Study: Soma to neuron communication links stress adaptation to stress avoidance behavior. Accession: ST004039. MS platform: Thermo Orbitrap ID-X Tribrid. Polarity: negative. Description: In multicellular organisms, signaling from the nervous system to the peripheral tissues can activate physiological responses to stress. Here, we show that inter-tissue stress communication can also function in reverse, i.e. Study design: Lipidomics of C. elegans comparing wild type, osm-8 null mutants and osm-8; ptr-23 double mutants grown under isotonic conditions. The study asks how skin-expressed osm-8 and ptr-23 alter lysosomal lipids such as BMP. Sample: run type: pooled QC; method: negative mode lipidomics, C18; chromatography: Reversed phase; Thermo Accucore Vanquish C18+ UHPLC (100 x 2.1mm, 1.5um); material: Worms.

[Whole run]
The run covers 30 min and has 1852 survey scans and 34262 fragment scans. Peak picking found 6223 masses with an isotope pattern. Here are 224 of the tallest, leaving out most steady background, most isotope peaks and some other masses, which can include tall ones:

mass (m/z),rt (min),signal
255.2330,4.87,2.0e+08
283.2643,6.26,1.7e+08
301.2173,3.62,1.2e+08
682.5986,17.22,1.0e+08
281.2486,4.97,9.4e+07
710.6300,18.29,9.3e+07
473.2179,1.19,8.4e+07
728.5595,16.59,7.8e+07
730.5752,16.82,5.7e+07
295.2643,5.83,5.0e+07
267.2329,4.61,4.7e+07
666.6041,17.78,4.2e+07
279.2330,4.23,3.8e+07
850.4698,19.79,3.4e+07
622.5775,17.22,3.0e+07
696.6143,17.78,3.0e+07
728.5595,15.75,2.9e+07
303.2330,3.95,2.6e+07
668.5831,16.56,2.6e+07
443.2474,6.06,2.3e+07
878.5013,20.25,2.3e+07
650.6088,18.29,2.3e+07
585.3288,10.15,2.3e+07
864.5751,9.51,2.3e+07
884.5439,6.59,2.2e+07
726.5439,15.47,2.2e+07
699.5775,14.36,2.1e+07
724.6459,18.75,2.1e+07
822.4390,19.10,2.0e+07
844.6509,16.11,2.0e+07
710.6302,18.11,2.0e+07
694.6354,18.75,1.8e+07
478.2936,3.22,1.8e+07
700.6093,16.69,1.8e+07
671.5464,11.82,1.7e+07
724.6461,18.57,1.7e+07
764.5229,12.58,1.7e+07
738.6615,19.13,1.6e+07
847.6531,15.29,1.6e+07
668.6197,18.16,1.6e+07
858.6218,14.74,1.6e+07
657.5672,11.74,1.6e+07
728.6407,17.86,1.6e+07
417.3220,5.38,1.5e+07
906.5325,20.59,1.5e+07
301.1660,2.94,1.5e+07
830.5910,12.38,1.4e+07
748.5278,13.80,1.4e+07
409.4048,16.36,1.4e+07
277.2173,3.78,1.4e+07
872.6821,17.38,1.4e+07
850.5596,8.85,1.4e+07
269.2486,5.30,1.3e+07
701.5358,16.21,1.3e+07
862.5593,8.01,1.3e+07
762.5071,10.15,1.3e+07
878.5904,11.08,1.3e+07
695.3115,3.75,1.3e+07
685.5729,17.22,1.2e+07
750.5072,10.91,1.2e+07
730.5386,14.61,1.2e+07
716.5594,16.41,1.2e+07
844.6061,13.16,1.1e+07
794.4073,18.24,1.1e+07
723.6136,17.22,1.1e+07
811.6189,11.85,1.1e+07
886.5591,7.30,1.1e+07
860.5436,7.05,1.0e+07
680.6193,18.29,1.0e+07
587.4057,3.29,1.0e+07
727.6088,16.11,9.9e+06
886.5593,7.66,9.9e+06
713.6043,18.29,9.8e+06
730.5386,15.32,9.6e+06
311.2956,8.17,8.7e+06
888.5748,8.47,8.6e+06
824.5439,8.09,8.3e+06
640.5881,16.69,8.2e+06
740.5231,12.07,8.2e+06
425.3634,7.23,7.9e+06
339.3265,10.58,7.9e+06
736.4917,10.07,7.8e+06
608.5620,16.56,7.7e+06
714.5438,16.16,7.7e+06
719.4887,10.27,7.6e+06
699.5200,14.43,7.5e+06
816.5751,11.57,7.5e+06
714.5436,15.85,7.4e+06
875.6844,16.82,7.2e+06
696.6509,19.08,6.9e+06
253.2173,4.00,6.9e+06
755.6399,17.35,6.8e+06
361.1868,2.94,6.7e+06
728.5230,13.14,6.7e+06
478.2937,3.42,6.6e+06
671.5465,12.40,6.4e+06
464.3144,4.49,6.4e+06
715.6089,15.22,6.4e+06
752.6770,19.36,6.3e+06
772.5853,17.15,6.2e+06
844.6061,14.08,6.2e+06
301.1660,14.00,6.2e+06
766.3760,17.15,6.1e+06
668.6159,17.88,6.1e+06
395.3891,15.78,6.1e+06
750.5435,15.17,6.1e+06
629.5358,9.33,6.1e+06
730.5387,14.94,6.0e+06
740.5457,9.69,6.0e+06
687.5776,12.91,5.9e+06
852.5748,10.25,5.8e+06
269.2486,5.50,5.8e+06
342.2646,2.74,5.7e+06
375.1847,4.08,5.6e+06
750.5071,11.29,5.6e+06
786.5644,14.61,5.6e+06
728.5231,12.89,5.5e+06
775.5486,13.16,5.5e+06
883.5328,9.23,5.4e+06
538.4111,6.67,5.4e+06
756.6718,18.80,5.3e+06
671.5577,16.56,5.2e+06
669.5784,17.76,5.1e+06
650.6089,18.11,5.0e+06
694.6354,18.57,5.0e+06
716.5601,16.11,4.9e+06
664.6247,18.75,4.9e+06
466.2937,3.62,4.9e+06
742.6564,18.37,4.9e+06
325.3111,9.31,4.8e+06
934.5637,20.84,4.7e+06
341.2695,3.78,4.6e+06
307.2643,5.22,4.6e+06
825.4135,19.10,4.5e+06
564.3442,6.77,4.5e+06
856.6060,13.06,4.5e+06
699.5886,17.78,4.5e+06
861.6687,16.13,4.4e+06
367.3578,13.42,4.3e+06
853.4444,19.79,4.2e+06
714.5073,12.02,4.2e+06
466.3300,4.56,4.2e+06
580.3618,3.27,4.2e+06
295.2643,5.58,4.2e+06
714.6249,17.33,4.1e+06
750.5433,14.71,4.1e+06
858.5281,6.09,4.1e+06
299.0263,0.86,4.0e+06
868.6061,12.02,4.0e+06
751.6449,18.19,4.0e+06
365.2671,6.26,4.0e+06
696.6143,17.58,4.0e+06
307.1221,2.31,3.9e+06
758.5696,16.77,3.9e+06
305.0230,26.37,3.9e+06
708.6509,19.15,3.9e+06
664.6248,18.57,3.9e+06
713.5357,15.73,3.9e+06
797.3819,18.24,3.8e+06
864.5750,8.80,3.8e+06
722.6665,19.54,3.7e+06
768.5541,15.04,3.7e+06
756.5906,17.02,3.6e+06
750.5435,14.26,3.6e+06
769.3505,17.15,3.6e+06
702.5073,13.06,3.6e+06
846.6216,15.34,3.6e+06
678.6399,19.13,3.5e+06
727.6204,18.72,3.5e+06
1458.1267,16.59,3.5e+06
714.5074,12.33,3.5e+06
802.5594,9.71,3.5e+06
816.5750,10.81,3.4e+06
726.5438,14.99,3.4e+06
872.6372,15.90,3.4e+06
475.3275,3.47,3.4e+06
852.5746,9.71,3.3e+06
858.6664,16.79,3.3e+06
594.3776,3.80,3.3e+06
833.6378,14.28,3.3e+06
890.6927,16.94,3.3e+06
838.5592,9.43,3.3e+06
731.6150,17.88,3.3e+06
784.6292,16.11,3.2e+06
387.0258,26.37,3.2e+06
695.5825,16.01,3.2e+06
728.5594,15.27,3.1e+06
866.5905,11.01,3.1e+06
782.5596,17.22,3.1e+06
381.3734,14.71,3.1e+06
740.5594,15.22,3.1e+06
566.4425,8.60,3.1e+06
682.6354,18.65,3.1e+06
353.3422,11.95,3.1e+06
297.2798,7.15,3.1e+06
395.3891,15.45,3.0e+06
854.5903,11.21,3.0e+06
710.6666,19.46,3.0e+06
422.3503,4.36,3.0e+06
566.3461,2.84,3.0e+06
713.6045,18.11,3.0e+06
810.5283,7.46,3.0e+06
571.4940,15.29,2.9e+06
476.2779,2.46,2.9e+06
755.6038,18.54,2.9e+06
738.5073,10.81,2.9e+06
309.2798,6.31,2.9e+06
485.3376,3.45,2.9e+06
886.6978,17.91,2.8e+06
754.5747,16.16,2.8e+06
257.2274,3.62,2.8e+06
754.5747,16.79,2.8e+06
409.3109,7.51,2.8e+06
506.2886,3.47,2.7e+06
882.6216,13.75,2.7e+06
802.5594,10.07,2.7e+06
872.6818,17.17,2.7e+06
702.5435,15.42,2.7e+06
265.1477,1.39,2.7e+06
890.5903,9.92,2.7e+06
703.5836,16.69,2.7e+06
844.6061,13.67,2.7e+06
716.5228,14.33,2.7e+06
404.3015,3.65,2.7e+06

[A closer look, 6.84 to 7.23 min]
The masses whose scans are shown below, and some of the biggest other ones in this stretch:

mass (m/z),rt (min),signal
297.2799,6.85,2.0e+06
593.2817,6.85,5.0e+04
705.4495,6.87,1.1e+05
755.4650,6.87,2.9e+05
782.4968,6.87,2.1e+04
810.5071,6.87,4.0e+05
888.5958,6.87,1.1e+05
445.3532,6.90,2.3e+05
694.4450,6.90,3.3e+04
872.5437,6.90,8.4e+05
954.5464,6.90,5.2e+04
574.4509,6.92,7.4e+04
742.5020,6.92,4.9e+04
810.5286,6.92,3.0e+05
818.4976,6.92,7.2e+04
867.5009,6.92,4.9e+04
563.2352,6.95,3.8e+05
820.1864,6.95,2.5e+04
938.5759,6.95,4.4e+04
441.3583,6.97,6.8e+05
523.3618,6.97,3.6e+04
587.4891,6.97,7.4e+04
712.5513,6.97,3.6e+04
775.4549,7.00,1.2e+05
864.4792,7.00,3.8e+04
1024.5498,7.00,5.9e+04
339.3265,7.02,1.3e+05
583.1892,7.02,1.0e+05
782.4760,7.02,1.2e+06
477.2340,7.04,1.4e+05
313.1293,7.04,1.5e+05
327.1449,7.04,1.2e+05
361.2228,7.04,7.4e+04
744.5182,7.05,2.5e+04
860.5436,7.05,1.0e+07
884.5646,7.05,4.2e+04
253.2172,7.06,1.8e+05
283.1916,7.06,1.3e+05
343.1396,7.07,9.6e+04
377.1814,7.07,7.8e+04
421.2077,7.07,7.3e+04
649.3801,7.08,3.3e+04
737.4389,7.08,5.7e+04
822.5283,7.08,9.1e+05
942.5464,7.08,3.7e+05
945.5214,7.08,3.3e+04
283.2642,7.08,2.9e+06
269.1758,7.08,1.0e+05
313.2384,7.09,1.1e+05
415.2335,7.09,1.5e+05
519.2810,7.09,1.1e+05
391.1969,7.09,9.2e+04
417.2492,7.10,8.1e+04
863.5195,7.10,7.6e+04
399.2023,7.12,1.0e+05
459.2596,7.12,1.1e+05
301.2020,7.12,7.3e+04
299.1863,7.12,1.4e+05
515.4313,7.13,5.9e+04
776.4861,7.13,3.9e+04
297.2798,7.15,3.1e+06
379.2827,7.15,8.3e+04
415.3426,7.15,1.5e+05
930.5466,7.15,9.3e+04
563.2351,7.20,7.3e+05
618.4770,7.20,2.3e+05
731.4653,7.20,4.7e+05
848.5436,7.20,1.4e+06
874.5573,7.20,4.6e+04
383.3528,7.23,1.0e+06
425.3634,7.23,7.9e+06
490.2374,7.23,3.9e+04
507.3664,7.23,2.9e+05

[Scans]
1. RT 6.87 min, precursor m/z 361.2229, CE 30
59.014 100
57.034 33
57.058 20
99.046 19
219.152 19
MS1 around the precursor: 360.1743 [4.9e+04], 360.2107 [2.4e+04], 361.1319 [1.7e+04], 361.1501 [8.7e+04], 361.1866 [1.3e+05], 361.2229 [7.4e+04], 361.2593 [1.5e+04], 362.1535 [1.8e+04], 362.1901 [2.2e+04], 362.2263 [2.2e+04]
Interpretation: Tentative composition C18H33O7-. The spectrum may be mixed.
Assigned peaks: 99.046 C5H7O2-; 59.014 C2H3O2-; 57.034 C3H5O-

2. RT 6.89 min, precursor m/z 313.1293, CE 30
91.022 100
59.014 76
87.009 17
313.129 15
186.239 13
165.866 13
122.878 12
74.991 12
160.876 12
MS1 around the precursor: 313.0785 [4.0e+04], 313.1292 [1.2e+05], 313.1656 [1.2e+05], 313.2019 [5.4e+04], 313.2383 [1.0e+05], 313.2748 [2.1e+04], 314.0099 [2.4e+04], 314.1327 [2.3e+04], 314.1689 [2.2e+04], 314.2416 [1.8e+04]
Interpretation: Tentative composition C15H21O7-. This scan alone may not settle the call. The spectrum may be mixed.

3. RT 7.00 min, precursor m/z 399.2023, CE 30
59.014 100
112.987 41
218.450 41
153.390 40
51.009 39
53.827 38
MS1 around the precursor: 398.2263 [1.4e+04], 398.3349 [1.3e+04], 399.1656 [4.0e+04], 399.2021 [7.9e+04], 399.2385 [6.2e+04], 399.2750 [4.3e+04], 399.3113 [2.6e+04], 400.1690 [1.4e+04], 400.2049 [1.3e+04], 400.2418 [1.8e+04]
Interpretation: Composition C20H31O8-; not identified further. This scan alone may not settle the call. The spectrum may be mixed.

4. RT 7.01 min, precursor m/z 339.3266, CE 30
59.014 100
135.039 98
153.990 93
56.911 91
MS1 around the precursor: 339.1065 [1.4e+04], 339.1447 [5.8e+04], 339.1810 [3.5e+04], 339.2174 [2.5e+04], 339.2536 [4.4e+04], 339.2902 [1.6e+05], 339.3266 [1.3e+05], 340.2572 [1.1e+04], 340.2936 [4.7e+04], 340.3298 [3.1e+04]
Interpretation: Tentative composition C22H43O2-. The spectrum may be mixed.

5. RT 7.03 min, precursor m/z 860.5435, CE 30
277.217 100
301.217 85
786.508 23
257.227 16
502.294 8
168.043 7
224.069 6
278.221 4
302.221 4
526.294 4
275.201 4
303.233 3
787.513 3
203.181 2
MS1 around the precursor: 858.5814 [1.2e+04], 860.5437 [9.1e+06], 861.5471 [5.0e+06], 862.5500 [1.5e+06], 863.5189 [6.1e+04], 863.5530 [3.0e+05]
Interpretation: phosphatidylcholine; PC 18:3_20:5; C46H76NO8P; [M+CH3COO]-.
Assigned peaks: 786.508 C45H73NO8P- (C3H6O2 lost); 502.294 C25H45NO7P-; 301.217 C20H29O2-; 277.217 C18H29O2-; 257.227 C19H29-; 224.069 C7H15NO5P-; 168.043 C4H11NO4P-

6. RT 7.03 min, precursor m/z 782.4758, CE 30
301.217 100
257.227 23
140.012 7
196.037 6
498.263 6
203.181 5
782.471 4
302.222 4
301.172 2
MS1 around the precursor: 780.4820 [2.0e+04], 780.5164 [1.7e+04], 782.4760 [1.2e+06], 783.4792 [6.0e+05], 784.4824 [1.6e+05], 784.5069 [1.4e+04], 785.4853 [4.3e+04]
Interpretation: phosphatidylethanolamine; PE 20:5_20:5; C45H70NO8P; [M-H]-.
Assigned peaks: 782.471 C45H69NO8P- (precursor); 498.263 C25H41NO7P-; 301.217 C20H29O2-; 257.227 C19H29-; 203.181 C15H23-; 196.037 C5H11NO5P-; 140.012 C2H7NO4P-

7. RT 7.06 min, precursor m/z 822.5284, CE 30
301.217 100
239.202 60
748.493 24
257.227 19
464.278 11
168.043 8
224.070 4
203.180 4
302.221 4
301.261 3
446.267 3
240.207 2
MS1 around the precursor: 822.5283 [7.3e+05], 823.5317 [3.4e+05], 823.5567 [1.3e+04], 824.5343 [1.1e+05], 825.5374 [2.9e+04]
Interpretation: PC 15:1_20:5, C43H74NO8P, [M+CH3COO]-; phosphatidylcholine by its class-specific fragments.
Assigned peaks: 748.493 C42H71NO8P- (C3H6O2 lost); 464.278 C22H43NO7P-; 301.217 C20H29O2-; 257.227 C19H29-; 239.202 C15H27O2-; 224.070 C7H15NO5P-; 168.043 C4H11NO4P-

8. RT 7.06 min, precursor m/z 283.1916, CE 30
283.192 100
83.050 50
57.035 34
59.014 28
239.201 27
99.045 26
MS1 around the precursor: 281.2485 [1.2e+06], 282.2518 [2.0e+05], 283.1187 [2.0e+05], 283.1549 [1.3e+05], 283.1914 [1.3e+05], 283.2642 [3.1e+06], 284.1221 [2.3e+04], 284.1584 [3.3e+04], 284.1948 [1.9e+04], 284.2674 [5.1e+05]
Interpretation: Composition C16H27O4-; not identified further.
Assigned peaks: 283.192 C16H27O4- (precursor); 239.201 C15H27O2- (CO2 lost); 99.045 C5H7O2- (C11H20O2 lost); 83.050 C5H7O-; 59.014 C2H3O2-; 57.035 C3H5O-

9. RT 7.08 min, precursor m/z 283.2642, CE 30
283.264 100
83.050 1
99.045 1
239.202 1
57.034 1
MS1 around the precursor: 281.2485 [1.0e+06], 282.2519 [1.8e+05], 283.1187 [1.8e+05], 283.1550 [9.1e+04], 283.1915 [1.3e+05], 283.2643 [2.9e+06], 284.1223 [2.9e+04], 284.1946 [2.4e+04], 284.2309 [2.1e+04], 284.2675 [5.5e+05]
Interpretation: Composition C18H35O2-; not identified further. Possibly formed in the source.
Assigned peaks: 283.264 C18H35O2- (precursor); 239.202 C15H27O2- (C3H8 lost); 99.045 C5H7O2- (C13H28 lost); 83.050 C5H7O-; 57.034 C3H5O-

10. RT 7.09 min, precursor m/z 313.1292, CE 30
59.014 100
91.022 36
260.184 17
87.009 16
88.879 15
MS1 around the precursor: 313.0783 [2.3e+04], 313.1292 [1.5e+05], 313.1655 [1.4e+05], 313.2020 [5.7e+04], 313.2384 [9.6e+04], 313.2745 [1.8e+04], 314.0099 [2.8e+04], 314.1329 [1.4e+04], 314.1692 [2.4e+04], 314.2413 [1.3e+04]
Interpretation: Composition C15H21O7-; not identified further. Another ion of the same compound would help confirm this.
Assigned peaks: 87.009 C3H3O3-; 59.014 C2H3O2-

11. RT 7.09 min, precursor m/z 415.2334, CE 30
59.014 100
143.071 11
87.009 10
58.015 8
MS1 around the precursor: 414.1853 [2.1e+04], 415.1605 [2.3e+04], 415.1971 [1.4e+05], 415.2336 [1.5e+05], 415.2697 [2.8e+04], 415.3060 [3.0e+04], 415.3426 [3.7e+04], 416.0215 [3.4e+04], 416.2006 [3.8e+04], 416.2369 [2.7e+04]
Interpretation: Composition C21H35O8-; not identified further.
Assigned peaks: 143.071 C7H11O3-; 87.009 C3H3O3-; 59.014 C2H3O2-

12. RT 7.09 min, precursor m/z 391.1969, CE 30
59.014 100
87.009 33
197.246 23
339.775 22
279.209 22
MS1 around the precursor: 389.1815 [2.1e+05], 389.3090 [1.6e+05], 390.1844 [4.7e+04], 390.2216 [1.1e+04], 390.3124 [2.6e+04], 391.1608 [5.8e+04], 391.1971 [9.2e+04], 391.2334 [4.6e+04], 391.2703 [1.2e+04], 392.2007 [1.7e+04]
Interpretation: Composition C18H31O9-; not identified further.
Assigned peaks: 87.009 C3H3O3-; 59.014 C2H3O2-

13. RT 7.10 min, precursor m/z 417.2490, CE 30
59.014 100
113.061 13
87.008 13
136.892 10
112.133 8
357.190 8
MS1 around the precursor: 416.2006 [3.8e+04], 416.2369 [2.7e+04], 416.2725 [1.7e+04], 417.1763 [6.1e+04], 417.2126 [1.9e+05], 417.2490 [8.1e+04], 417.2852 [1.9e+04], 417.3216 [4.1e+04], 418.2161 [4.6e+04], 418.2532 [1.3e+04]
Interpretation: Composition C21H37O8-; not identified further.
Assigned peaks: 113.061 C6H9O2-; 87.008 C3H3O3-; 59.014 C2H3O2-

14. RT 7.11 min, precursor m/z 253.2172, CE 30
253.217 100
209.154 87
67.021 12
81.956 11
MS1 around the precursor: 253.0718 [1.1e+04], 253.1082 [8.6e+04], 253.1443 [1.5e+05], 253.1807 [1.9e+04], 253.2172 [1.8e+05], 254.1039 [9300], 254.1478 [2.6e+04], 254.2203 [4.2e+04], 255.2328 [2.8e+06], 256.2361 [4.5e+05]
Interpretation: C16H29O2-; most likely C16H30O2 as [M-H]-. No structure assigned. The spectrum may be mixed.
Assigned peaks: 253.217 C16H29O2- (precursor); 209.154 C13H21O2- (C3H8 lost)

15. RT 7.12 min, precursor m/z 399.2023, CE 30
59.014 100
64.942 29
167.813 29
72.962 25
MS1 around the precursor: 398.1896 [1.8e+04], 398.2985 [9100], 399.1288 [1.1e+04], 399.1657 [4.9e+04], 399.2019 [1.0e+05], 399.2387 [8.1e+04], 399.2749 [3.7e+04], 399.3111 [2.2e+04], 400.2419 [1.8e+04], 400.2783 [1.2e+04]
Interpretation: Tentative composition C20H31O8-. The spectrum may be mixed.
Assigned peaks: 59.014 C2H3O2-

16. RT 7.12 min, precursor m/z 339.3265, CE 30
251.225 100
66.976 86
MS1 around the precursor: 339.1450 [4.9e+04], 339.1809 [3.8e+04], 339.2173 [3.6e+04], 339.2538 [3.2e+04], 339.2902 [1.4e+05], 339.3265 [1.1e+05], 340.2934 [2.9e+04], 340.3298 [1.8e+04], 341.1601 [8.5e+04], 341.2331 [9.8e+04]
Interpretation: Tentative composition C22H43O2-. This scan alone may not settle the call. The spectrum may be mixed.

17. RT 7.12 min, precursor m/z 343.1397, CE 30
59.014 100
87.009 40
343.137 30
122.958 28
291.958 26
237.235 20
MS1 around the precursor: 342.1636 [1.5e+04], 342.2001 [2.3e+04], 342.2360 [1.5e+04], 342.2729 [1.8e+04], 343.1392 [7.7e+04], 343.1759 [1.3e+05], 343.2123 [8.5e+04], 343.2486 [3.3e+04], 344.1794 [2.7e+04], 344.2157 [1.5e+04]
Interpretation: Composition C16H23O8-; not identified further. This scan alone may not settle the call. The spectrum may be mixed.
Assigned peaks: 343.137 C16H23O8- (precursor); 87.009 C3H3O3-; 59.014 C2H3O2-

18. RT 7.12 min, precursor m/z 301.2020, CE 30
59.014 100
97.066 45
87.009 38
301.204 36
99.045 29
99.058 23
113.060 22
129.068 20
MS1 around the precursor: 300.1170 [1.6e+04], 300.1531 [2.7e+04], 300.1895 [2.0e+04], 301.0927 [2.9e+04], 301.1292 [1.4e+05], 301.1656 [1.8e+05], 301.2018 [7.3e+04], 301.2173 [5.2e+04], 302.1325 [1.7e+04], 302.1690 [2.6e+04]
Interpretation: Composition C16H29O5-; not identified further.
Assigned peaks: 301.204 C16H29O5- (precursor); 113.060 C6H9O2- (C10H20O3 lost); 99.045 C5H7O2-; 97.066 C6H9O-; 87.009 C3H3O3-; 59.014 C2H3O2-

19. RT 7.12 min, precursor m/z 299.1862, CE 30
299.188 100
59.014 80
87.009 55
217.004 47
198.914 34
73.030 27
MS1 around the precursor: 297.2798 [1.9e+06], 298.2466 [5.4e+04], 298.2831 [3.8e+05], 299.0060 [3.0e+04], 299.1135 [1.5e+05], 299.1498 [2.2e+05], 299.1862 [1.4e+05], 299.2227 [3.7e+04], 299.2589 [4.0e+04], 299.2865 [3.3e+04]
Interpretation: Tentative composition C16H27O5-. The spectrum may be mixed.
Assigned peaks: 299.188 C16H27O5- (precursor); 87.009 C3H3O3-; 73.030 C3H5O2-; 59.014 C2H3O2-

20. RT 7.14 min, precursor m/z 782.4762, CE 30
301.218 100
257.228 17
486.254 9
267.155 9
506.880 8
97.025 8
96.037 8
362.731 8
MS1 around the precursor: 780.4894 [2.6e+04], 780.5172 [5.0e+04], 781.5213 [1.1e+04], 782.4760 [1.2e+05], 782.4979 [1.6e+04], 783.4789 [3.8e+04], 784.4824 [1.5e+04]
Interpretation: Likely the lipid PE 40:10 (C45H70NO8P, [M-H]-).
Assigned peaks: 257.228 C19H29-

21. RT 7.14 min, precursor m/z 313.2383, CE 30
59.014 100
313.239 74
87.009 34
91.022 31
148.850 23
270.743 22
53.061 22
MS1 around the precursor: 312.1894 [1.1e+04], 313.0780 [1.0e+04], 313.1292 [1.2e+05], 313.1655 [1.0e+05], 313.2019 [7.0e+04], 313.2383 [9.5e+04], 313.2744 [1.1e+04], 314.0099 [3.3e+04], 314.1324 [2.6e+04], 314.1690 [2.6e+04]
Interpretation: Tentative composition C18H33O4-. The spectrum may be mixed.
Assigned peaks: 313.239 C18H33O4- (precursor); 87.009 C3H3O3-; 59.014 C2H3O2-

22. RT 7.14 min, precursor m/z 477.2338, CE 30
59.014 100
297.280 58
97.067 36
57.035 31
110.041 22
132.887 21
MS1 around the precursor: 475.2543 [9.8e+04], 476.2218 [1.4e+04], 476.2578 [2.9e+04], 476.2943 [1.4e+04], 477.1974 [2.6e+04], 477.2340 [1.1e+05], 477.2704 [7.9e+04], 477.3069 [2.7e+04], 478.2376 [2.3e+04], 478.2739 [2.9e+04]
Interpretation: Tentative composition C22H37O11-. The spectrum may be mixed.
Assigned peaks: 97.067 C6H9O-; 59.014 C2H3O2-; 57.035 C3H5O-

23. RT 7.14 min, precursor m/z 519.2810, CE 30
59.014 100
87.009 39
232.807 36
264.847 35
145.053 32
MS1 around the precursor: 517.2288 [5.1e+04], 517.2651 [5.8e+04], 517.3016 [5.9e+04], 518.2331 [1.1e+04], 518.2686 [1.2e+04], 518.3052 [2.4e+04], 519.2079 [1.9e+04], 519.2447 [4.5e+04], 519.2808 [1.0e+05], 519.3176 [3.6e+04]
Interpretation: Tentative composition C25H43O11-. This scan alone may not settle the call.
Assigned peaks: 87.009 C3H3O3-; 59.014 C2H3O2-

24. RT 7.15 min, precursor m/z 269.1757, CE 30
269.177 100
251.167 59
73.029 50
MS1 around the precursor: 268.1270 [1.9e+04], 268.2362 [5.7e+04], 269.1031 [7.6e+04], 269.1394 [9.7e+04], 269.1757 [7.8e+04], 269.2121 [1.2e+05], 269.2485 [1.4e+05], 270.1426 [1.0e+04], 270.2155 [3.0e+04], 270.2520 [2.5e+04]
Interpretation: Composition C15H25O4-; not identified further. This scan alone may not settle the call. The spectrum may be mixed.

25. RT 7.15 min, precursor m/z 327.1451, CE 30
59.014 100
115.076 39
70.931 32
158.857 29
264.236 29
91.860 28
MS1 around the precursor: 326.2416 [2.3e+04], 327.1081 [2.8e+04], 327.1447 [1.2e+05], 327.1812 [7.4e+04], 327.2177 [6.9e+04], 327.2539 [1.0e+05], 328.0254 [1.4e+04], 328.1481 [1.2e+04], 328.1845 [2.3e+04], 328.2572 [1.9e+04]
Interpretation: Tentative composition C16H23O7-. This scan alone may not settle the call. The spectrum may be mixed.
Assigned peaks: 115.076 C6H11O2-; 59.014 C2H3O2-

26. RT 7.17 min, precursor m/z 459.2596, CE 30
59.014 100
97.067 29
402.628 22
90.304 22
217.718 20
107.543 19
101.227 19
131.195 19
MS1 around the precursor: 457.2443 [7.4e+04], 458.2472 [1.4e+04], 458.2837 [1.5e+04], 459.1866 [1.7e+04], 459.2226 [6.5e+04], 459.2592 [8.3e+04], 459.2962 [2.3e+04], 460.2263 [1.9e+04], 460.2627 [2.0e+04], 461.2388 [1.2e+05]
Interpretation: Tentative composition C23H39O9-. This scan alone may not settle the call. The spectrum may be mixed.
Assigned peaks: 97.067 C6H9O-; 59.014 C2H3O2-

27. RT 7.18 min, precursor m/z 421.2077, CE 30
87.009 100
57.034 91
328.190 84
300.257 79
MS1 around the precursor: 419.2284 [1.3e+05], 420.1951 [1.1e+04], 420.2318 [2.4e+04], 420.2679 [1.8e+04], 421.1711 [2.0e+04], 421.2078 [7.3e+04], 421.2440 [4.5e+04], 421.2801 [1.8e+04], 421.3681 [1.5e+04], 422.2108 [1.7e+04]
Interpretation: Tentative composition C19H33O10-. This scan alone may not settle the call. The spectrum may be mixed.
Assigned peaks: 328.190 C17H28O6-•; 87.009 C3H3O3-; 57.034 C3H5O-

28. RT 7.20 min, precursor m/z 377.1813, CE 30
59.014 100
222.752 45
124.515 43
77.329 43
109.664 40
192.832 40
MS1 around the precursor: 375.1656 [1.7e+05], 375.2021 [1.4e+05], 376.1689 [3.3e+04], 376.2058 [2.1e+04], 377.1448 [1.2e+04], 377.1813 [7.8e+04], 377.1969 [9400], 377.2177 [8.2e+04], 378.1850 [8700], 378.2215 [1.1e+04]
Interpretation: Tentative composition C17H29O9-. Some main peaks are unassigned, so the spectrum may be mixed. The spectrum may be mixed.

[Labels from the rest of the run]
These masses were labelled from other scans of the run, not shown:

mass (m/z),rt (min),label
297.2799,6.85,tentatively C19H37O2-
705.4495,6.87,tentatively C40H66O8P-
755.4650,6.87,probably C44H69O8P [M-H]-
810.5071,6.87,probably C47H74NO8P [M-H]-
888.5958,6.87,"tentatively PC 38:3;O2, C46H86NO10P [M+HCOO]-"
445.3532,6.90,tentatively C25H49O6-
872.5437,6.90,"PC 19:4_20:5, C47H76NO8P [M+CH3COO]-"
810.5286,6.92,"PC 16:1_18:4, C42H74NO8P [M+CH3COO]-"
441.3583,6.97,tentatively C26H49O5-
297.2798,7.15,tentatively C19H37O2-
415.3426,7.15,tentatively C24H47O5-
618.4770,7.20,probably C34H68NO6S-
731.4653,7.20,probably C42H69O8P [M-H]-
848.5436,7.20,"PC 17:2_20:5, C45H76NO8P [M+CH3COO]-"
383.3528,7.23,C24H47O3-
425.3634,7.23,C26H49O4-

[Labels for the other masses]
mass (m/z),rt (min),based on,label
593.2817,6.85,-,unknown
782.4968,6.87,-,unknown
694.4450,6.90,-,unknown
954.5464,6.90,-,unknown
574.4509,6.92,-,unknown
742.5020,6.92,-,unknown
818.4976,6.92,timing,probably [M-H+HCOONa]- of the molecule that gives 810.5286 (PC 16:1_18:4)
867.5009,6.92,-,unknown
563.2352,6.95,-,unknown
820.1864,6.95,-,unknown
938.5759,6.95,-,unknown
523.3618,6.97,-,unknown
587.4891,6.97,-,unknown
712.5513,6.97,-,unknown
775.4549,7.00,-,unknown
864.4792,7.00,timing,probably [M-H+CH3COONa]- of the molecule that gives 782.4760 (PE 20:5_20:5)
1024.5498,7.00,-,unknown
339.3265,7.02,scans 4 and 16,tentatively C22H43O2- (the spectrum may be mixed)
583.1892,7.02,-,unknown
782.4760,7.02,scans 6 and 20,"PE 20:5_20:5, C45H70NO8P [M-H]-"
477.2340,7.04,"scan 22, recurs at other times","tentatively C22H37O11- (the spectrum may be mixed) (perhaps background, or a peak's tail)"
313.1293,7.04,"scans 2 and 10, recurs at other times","tentatively C15H21O7- (the spectrum may be mixed) (perhaps background, or a peak's tail)"
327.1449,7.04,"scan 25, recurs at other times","tentatively C16H23O7- (the spectrum may be mixed) (perhaps background, or a peak's tail)"
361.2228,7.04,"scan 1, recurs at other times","tentatively C18H33O7- (the spectrum may be mixed) (perhaps background, or a peak's tail)"
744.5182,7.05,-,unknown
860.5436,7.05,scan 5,"PC 18:3_20:5, C46H76NO8P [M+CH3COO]-"
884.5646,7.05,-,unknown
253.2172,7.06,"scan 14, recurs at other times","probably C16H30O2 [M-H]- (the spectrum may be mixed) (perhaps background, or a peak's tail)"
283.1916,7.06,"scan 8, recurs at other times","C16H27O4- (perhaps background, or a peak's tail)"
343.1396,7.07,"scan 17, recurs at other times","probably C16H23O8- (the spectrum may be mixed) (perhaps background, or a peak's tail)"
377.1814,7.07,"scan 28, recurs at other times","tentatively C17H29O9- (the spectrum may be mixed) (perhaps background, or a peak's tail)"
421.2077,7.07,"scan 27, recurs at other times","tentatively C19H33O10- (the spectrum may be mixed) (perhaps background, or a peak's tail)"
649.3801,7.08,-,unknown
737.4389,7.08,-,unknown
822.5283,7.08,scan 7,"PC 15:1_20:5, C43H74NO8P [M+CH3COO]-"
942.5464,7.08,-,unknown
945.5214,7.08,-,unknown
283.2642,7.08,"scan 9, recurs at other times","C18H35O2- (perhaps background, or a peak's tail)"
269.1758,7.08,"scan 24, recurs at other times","probably C15H25O4- (the spectrum may be mixed) (perhaps background, or a peak's tail)"
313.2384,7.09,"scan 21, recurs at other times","tentatively C18H33O4- (the spectrum may be mixed) (perhaps background, or a peak's tail)"
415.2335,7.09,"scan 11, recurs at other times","C21H35O8- (perhaps background, or a peak's tail)"
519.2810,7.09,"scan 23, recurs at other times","tentatively C25H43O11- (perhaps background, or a peak's tail)"
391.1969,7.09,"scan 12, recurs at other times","C18H31O9- (perhaps background, or a peak's tail)"
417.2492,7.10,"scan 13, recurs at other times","C21H37O8- (perhaps background, or a peak's tail)"
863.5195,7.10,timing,probably [M+NO3]- of the molecule that gives 860.5436 (PC 18:3_20:5)
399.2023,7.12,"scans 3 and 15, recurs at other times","probably C20H31O8- (the spectrum may be mixed) (perhaps background, or a peak's tail)"
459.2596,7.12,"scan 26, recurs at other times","tentatively C23H39O9- (the spectrum may be mixed) (perhaps background, or a peak's tail)"
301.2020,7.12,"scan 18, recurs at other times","C16H29O5- (perhaps background, or a peak's tail)"
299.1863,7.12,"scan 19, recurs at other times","tentatively C16H27O5- (the spectrum may be mixed) (perhaps background, or a peak's tail)"
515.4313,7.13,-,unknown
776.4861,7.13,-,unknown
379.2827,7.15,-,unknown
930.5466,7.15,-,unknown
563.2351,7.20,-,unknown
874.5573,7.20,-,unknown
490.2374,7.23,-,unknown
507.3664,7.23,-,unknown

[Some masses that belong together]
- At 6.92 min, 2 masses probably come from one molecule, PC 16:1_18:4 (C42H74NO8P): 810.5286 [M+CH3COO]- and 818.4976 [M-H+HCOONa]-.
- At 7.02 min, 2 masses probably come from one molecule, PE 20:5_20:5 (C45H70NO8P): 782.4760 [M-H]- and 864.4792 [M-H+CH3COONa]-.
- At 7.05 min, 2 masses probably come from one molecule, PC 18:3_20:5 (C46H76NO8P): 860.5436 [M+CH3COO]- and 863.5195 [M+NO3]-.